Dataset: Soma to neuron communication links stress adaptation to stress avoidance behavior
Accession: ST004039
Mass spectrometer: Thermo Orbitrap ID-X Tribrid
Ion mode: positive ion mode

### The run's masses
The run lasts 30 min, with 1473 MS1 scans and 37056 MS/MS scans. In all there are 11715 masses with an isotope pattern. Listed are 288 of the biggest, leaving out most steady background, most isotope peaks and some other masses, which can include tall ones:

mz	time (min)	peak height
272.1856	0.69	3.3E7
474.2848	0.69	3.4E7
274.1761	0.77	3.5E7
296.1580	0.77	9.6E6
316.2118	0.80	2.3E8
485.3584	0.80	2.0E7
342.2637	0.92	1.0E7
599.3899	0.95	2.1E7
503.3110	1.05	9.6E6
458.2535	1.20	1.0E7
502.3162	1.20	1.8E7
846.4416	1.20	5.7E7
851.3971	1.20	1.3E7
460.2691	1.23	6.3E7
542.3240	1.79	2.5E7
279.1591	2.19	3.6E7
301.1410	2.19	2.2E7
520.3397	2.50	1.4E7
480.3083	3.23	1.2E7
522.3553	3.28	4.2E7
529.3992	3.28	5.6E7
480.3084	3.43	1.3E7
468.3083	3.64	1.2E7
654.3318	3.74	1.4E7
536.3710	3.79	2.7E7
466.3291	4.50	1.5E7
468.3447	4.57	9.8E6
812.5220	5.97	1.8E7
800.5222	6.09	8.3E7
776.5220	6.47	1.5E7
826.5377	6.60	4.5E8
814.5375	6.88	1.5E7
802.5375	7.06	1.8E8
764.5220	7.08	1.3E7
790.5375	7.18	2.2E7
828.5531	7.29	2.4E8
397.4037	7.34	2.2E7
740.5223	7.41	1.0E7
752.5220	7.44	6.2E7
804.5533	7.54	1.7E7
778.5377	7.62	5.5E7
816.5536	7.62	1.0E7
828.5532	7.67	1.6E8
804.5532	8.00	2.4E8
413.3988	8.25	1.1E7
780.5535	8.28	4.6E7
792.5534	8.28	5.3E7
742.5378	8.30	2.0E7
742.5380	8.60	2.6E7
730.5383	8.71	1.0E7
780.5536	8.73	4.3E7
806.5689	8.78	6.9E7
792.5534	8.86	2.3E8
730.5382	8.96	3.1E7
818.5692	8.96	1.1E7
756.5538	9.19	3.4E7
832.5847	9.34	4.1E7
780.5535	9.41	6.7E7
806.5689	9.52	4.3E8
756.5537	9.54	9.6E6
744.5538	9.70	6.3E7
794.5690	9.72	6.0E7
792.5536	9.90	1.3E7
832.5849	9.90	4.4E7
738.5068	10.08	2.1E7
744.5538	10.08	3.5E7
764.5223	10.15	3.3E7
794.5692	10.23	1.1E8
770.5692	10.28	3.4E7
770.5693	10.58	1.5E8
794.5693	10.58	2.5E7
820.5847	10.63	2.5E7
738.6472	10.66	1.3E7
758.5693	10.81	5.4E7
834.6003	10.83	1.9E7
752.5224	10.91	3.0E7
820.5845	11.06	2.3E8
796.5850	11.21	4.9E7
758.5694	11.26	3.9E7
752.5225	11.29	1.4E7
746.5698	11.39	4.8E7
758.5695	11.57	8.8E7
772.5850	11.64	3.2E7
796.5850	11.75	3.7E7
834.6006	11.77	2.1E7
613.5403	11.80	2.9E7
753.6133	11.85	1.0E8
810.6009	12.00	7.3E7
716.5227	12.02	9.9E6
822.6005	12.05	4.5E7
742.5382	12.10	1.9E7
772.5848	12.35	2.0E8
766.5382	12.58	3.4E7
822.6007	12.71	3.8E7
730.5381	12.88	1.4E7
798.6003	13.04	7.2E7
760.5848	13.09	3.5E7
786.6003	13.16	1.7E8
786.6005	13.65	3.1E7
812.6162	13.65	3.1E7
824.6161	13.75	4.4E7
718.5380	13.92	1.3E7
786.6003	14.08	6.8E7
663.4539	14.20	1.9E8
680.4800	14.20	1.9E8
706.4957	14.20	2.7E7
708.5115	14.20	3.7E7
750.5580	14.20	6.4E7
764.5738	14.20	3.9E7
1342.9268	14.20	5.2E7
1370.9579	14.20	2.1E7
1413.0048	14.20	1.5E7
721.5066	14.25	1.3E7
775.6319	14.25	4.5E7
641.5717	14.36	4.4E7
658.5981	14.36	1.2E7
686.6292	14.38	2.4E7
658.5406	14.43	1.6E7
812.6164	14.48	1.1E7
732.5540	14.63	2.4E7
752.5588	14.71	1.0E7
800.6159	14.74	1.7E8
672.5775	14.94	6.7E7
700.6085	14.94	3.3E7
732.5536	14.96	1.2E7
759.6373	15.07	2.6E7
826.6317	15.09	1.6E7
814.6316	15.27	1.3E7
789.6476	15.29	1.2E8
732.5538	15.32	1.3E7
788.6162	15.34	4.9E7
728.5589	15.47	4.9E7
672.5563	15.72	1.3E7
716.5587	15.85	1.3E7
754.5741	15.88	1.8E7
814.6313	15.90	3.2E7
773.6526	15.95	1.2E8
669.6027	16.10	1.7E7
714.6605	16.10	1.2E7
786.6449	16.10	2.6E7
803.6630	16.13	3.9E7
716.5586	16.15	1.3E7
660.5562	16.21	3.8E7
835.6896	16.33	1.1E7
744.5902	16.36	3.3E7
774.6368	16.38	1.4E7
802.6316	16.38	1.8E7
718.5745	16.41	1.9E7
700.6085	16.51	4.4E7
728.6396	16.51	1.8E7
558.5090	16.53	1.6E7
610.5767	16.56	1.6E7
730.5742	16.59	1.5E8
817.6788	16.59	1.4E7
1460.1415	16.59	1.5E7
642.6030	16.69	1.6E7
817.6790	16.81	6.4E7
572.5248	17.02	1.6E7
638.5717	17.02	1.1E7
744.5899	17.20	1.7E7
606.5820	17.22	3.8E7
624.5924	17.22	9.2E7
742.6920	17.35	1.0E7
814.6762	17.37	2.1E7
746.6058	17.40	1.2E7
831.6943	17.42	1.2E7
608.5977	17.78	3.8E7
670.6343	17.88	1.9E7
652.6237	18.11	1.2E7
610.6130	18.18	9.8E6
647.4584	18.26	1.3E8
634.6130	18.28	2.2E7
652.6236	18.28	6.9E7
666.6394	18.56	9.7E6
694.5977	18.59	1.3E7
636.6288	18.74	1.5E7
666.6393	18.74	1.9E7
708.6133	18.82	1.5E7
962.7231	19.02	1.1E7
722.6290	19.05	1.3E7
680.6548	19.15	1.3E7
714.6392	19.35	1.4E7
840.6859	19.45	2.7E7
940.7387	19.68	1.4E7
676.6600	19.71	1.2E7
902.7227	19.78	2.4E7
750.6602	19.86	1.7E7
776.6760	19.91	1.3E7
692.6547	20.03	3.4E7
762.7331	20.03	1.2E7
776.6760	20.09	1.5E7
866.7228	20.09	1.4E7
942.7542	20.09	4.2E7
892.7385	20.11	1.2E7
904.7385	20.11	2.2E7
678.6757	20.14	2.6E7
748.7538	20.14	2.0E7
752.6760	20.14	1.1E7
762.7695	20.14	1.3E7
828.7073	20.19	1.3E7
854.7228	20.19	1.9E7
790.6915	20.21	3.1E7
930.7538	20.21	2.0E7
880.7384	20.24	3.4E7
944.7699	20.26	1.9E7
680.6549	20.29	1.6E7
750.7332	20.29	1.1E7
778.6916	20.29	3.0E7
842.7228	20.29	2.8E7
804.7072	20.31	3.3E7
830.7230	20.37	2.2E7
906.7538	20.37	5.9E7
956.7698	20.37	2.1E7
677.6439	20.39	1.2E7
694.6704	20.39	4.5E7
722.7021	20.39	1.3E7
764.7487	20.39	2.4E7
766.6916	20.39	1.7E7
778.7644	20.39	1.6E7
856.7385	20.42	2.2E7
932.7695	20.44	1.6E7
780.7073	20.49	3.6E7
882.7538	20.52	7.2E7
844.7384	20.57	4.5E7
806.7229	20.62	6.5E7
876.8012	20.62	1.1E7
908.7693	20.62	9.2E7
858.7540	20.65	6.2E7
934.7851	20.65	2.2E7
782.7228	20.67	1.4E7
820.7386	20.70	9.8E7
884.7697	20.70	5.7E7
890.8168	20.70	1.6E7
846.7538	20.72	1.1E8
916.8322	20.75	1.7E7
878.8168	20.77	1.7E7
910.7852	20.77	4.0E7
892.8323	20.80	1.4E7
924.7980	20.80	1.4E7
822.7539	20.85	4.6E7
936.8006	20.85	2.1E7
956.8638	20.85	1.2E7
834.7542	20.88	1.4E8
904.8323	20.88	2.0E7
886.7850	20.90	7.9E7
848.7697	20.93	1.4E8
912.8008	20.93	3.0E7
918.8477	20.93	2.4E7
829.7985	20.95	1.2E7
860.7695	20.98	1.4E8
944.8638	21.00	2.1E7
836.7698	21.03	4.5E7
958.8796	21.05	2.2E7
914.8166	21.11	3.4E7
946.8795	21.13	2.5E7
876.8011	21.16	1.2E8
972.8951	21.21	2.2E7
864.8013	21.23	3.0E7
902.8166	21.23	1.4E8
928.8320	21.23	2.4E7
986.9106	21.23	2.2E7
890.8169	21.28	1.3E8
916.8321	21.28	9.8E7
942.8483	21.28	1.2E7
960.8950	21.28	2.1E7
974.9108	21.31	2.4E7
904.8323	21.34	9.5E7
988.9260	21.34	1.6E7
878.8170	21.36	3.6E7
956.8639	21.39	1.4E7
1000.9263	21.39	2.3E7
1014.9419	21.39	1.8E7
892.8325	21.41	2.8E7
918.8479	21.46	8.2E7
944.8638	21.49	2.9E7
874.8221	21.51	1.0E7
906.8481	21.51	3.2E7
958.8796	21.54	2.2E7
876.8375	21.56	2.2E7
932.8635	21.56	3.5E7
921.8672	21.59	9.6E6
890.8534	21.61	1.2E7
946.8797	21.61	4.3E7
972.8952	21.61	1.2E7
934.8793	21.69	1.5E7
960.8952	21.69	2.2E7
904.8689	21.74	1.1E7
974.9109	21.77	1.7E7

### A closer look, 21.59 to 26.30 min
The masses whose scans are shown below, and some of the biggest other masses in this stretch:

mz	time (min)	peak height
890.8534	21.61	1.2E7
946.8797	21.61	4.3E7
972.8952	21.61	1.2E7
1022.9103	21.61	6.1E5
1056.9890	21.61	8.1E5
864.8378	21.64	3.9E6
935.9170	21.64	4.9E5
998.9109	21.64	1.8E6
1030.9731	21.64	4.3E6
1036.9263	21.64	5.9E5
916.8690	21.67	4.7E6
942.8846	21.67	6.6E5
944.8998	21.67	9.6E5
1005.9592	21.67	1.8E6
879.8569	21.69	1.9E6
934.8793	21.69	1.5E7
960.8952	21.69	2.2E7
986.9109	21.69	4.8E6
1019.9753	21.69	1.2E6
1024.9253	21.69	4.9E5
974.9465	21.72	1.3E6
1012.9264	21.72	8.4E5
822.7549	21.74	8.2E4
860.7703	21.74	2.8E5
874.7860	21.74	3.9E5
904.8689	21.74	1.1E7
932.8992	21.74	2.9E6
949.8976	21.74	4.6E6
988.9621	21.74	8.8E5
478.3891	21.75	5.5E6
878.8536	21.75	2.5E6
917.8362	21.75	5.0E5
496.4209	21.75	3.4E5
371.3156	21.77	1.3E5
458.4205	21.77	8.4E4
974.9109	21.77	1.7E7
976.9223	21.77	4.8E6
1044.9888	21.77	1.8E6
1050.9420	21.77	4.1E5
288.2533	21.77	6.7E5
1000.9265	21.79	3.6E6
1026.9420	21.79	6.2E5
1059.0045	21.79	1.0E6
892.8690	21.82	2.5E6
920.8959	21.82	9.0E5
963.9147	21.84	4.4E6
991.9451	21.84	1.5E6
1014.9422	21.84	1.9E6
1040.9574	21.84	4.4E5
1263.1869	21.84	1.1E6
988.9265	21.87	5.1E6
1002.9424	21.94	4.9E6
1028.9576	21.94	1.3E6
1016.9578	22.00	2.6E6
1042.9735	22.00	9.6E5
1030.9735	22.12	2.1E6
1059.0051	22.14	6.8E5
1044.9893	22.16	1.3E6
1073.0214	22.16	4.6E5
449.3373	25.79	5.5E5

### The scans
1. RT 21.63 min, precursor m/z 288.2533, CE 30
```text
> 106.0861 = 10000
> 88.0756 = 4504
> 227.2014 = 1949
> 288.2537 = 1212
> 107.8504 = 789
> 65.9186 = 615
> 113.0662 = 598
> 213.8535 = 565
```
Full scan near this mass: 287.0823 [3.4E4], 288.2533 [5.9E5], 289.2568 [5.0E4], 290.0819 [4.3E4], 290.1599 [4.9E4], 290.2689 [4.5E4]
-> [M+H]+ of C16H33NO3: Lauryl diethanolamide, CCCCCCCCCCCC(=O)N(CCO)CCO, or an isomer much like it. Class: Fatty Acyls.
Peak assignments:
- 88.0756: C4H10NO+
- 106.0861: C4H12NO2+
- 288.2537: C16H34NO3+ (precursor)
Candidates for C16H33NO3 [M+H]+, with the chance of each:
- Lauryl diethanolamide, CCCCCCCCCCCC(=O)N(CCO)CCO: 16%
- none of these: 84%

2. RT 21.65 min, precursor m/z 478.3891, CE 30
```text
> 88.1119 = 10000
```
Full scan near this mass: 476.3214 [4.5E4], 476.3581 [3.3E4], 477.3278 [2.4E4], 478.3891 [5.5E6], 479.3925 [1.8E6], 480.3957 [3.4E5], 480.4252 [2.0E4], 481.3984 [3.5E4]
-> Composition C29H52NO4+; not identified further. Class: Steroids and steroid derivatives. A better scan would help confirm this.
Peak assignments:
- 88.1119: C5H14N+

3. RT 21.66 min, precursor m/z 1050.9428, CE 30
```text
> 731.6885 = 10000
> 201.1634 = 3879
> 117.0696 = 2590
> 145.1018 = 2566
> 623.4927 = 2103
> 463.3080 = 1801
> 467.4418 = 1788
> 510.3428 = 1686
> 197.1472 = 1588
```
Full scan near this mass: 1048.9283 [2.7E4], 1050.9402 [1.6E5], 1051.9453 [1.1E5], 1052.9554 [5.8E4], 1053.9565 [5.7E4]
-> Ion formula probably C68H124NO6+.
Peak assignments:
- 117.0696: C9H9+
- 145.1018: C11H13+
- 201.1634: C15H21+
- 463.3080: C30H41NO3+•
- 731.6885: C48H91O4+

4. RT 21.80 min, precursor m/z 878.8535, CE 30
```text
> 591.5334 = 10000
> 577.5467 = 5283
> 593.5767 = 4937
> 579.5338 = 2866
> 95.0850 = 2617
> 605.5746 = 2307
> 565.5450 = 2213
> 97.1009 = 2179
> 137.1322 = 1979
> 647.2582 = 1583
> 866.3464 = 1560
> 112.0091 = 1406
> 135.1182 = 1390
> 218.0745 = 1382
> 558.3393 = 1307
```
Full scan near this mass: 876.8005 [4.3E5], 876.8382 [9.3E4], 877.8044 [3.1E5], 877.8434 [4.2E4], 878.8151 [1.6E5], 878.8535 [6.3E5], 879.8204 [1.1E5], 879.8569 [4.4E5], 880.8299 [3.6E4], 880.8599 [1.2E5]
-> Ion formula probably C56H112NO5+. A better scan would help confirm this.

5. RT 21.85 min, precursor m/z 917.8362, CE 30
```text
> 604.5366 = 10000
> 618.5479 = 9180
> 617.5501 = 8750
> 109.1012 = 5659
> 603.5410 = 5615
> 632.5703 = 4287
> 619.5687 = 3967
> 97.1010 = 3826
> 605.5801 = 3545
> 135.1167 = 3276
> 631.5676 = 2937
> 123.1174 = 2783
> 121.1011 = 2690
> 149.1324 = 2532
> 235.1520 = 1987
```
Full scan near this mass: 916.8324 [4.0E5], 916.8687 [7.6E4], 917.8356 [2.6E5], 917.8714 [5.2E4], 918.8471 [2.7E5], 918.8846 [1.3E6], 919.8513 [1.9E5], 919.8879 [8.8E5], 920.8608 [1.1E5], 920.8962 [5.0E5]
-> Composition C58H110NO6+; not identified further. The selected precursor is its M+1 isotope peak.

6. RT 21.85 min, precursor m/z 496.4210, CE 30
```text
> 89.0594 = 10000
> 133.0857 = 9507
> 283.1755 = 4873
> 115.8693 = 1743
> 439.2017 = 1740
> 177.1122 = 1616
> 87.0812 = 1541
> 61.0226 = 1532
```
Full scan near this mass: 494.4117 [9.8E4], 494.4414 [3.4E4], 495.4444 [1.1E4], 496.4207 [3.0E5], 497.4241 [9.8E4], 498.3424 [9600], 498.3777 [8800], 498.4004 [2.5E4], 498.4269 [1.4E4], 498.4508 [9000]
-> C26H58NO7+; most likely C26H54O7 as [M+NH4]+. No structure assigned.
Peak assignments:
- 87.0812: C5H11O+
- 283.1755: C12H27O7+

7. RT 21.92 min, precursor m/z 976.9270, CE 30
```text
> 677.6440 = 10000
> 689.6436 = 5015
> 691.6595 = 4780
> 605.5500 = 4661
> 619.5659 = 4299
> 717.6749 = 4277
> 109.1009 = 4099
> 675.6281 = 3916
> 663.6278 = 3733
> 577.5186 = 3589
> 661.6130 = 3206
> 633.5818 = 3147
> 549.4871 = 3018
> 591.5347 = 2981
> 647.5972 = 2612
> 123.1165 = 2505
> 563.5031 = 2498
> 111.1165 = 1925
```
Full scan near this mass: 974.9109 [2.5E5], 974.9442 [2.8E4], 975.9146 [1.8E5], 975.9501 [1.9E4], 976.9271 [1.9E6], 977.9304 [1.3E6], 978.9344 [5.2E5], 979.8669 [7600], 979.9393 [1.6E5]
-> Level 3: TG 59:1 | C62H118O6 | [M+NH4]+.
Peak assignments:
- 109.1009: C8H13+
- 111.1165: C8H15+
- 123.1165: C9H15+
- 549.4871: C35H65O4+
- 563.5031: C36H67O4+
- 577.5186: C37H69O4+
- 591.5347: C38H71O4+
- 605.5500: C39H73O4+
- 619.5659: C40H75O4+
- 633.5818: C41H77O4+
- 647.5972: C42H79O4+
- 661.6130: C43H81O4+
- 663.6278: C43H83O4+
- 675.6281: C44H83O4+
- 677.6440: C44H85O4+
- 689.6436: C45H85O4+
- 691.6595: C45H87O4+
- 717.6749: C47H89O4+

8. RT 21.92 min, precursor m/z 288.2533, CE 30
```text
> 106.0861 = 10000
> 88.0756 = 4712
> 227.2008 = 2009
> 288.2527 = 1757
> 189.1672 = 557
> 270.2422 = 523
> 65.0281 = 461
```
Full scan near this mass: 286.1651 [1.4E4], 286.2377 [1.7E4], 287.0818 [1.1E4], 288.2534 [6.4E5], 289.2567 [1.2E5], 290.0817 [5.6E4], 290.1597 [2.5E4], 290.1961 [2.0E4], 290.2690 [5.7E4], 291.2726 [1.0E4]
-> [M+H]+ of C16H33NO3: Lauryl diethanolamide, CCCCCCCCCCCC(=O)N(CCO)CCO, or an isomer much like it.
Peak assignments:
- 88.0756: C4H10NO+
- 106.0861: C4H12NO2+
- 227.2008: C14H27O2+ loss of C2H7NO
- 270.2422: C16H32NO2+ loss of H2O
- 288.2527: C16H34NO3+ (precursor)
Candidates for C16H33NO3 [M+H]+, with the chance of each:
- Lauryl diethanolamide, CCCCCCCCCCCC(=O)N(CCO)CCO: 16%
- none of these: 84%

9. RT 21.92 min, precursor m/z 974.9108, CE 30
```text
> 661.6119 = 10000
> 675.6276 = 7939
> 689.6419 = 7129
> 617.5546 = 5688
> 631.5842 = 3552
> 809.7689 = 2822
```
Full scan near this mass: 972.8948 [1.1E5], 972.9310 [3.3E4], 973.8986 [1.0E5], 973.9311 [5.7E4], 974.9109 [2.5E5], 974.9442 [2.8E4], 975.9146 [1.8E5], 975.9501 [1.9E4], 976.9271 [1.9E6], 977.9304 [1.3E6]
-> C62H120NO6+; most likely C62H116O6 as [M+NH4]+. No structure assigned. Class: Glycerolipids.
Peak assignments:
- 661.6119: C43H81O4+
- 675.6276: C44H83O4+
- 689.6419: C45H85O4+

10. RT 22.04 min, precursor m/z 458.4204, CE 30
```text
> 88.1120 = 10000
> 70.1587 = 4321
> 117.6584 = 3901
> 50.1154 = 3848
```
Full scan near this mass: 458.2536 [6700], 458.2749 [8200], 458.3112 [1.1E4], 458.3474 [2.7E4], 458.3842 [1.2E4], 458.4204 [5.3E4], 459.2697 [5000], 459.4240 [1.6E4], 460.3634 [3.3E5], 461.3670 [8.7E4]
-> Ion formula probably C27H56NO4+. A better scan would help confirm this. Much of the strong signal is not assigned to this ion. The spectrum may be mixed.

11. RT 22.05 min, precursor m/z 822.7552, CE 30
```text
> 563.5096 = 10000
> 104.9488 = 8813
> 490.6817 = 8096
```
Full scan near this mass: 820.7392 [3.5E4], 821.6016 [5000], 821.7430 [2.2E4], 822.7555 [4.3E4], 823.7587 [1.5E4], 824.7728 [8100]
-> Ion formula probably C51H100NO6+. A better scan would help confirm this.

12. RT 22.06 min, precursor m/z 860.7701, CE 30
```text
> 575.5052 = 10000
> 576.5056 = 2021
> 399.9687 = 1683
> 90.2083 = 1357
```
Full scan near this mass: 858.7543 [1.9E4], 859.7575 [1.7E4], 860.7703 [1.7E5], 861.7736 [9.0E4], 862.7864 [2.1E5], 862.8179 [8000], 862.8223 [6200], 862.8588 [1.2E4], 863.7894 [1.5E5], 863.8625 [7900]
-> Composition C54H102NO6+; not identified further.

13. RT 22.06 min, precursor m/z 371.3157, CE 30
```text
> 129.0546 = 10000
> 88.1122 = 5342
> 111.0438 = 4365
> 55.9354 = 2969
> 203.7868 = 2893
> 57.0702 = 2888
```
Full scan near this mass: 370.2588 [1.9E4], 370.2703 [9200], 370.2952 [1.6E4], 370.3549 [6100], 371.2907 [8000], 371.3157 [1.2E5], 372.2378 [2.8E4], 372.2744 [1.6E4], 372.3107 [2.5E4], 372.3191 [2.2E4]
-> Ion formula probably C22H43O4+.
Peak assignments:
- 57.0702: C4H9+
- 111.0438: C6H7O2+
- 129.0546: C6H9O3+

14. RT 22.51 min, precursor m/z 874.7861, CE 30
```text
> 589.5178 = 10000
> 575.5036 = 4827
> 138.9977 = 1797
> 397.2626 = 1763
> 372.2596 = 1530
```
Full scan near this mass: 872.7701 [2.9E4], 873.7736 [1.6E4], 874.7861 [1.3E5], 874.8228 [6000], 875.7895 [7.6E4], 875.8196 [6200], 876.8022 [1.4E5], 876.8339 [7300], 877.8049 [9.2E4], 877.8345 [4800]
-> Lipid: TG 52:3 (C55H100O6, [M+NH4]+).
Peak assignments:
- 575.5036: C37H67O4+
- 589.5178: C38H69O4+

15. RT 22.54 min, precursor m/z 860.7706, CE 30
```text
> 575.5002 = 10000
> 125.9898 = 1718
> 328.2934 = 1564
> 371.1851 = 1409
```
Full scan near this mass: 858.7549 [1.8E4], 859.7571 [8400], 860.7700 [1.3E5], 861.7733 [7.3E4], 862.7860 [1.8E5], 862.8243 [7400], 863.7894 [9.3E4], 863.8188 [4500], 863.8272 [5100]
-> Ion formula probably C54H102NO6+.

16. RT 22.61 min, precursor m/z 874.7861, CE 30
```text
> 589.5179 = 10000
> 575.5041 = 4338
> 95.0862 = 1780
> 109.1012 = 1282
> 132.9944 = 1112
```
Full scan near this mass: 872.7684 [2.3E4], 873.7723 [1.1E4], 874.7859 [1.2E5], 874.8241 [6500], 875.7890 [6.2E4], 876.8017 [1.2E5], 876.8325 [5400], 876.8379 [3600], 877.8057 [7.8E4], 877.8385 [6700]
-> triacylglycerol; TG 52:3; C55H100O6; [M+NH4]+.
Peak assignments:
- 95.0862: C7H11+
- 109.1012: C8H13+
- 575.5041: C37H67O4+
- 589.5179: C38H69O4+

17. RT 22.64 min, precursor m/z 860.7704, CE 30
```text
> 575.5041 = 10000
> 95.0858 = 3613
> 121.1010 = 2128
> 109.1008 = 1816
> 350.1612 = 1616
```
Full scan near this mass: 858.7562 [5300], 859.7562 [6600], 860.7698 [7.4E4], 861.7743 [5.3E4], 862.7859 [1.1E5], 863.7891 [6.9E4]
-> Lipid: TG 51:3 (C54H98O6, [M+NH4]+).
Peak assignments:
- 95.0858: C7H11+
- 109.1008: C8H13+
- 121.1010: C9H13+
- 575.5041: C37H67O4+

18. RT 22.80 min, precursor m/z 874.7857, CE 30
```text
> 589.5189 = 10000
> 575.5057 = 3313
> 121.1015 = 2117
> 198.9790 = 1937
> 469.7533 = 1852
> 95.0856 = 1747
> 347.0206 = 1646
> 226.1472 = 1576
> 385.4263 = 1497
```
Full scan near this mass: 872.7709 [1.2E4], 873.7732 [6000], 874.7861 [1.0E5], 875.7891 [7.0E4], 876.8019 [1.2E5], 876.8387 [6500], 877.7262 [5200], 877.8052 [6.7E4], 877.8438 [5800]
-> [M+NH4]+ of TG 52:3, C55H100O6 (rule-based lipid annotation).
Peak assignments:
- 95.0856: C7H11+
- 121.1015: C9H13+
- 589.5189: C38H69O4+

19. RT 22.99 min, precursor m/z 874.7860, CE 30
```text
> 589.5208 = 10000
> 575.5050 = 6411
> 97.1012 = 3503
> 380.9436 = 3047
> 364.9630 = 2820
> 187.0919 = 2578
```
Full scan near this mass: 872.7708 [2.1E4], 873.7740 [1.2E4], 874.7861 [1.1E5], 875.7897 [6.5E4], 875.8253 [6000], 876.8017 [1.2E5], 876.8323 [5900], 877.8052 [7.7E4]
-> triacylglycerol; TG 52:3; C55H100O6; [M+NH4]+.
Peak assignments:
- 97.1012: C7H13+

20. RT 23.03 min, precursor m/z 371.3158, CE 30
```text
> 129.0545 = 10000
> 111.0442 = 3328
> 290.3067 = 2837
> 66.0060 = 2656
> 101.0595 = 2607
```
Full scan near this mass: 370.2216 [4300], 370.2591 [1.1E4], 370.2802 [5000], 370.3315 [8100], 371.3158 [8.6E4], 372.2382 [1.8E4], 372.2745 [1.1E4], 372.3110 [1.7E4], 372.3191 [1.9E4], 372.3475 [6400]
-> Composition C22H43O4+; not identified further.
Peak assignments:
- 101.0595: C5H9O2+
- 111.0442: C6H7O2+
- 129.0545: C6H9O3+

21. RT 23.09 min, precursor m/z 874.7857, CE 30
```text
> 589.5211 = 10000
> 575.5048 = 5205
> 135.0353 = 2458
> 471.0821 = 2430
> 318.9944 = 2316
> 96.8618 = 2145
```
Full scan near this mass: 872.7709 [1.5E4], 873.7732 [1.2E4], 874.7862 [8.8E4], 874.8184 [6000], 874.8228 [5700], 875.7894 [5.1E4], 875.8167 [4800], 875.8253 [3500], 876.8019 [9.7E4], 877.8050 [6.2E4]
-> [M+NH4]+ of TG 52:3, C55H100O6 (rule-based lipid annotation). Sum composition; the individual chains are not resolved.

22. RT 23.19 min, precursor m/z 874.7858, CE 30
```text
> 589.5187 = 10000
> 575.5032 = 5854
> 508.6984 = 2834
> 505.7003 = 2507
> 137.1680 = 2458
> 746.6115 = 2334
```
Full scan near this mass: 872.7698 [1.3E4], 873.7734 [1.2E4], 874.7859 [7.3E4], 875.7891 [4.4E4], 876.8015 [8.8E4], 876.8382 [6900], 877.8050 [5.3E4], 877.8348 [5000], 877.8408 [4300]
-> Lipid: TG 52:3 (C55H100O6, [M+NH4]+).
Peak assignments:
- 575.5032: C37H67O4+
- 589.5187: C38H69O4+

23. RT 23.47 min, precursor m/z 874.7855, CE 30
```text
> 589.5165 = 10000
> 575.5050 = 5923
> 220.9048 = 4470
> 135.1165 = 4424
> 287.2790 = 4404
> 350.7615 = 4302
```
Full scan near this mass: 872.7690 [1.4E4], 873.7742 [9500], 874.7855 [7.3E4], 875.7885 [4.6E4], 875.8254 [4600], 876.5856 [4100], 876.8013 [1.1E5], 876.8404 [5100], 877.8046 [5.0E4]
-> [M+NH4]+ of TG 52:3, C55H100O6 (rule-based lipid annotation).
Peak assignments:
- 135.1165: C10H15+
- 589.5165: C38H69O4+

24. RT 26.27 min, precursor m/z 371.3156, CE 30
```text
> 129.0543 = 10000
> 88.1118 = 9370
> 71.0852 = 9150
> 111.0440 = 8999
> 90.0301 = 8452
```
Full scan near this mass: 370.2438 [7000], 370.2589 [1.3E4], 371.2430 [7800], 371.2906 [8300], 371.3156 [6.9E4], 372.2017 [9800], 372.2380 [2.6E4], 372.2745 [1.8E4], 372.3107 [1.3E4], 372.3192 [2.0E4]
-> Composition C22H43O4+; not identified further.
Peak assignments:
- 71.0852: C5H11+
- 111.0440: C6H7O2+
- 129.0543: C6H9O3+

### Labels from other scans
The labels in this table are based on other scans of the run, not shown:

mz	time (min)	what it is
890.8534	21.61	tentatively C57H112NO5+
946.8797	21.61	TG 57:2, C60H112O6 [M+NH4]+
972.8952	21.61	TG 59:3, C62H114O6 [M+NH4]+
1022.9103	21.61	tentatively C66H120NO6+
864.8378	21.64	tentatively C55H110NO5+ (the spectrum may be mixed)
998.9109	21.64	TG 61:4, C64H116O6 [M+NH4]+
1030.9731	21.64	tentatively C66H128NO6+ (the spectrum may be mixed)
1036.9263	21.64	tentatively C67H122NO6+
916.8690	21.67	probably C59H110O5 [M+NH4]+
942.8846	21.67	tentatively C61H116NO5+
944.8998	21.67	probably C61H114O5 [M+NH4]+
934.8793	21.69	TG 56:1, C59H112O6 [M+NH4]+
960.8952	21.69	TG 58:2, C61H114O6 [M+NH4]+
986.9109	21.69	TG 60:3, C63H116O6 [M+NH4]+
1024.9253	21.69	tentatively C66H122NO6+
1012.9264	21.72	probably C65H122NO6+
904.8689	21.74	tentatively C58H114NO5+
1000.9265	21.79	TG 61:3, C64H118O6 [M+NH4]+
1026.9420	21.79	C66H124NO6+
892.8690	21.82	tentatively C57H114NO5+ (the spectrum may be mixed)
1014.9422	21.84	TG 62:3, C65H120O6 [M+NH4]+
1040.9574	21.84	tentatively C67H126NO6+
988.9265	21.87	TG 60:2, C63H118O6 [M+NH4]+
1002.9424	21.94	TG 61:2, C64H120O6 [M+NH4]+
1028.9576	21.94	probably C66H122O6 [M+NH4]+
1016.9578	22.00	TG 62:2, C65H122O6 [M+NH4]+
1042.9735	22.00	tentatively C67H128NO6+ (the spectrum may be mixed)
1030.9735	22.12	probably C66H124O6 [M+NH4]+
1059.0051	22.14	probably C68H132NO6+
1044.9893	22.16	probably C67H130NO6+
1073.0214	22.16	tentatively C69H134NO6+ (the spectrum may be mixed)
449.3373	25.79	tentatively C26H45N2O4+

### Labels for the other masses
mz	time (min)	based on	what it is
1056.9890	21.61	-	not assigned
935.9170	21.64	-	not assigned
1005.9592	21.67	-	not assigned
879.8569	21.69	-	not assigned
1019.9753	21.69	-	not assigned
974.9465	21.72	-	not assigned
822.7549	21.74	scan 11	tentatively C51H100NO6+
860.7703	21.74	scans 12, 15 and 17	TG 51:3, C54H98O6 [M+NH4]+
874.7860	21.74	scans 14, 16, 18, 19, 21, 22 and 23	TG 52:3, C55H100O6 [M+NH4]+
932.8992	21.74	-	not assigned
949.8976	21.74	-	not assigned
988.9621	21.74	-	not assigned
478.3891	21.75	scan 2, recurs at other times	probably C29H52NO4+ (perhaps background, or a peak's tail)
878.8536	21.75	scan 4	tentatively C56H112NO5+
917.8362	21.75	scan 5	perhaps an isotope peak of C58H110NO6+
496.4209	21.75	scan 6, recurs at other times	probably C26H54O7 [M+NH4]+ (perhaps background, or a peak's tail)
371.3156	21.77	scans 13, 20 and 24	tentatively C22H43O4+
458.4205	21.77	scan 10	tentatively C27H56NO4+ (the spectrum may be mixed)
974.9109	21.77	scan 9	probably C62H116O6 [M+NH4]+
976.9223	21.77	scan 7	TG 59:1, C62H118O6 [M+NH4]+
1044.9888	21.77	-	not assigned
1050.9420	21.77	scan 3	tentatively C68H124NO6+
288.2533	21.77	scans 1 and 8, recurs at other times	Lauryl diethanolamide or an isomer, C16H33NO3 [M+H]+, usually a lab contaminant (perhaps background, or a peak's tail)
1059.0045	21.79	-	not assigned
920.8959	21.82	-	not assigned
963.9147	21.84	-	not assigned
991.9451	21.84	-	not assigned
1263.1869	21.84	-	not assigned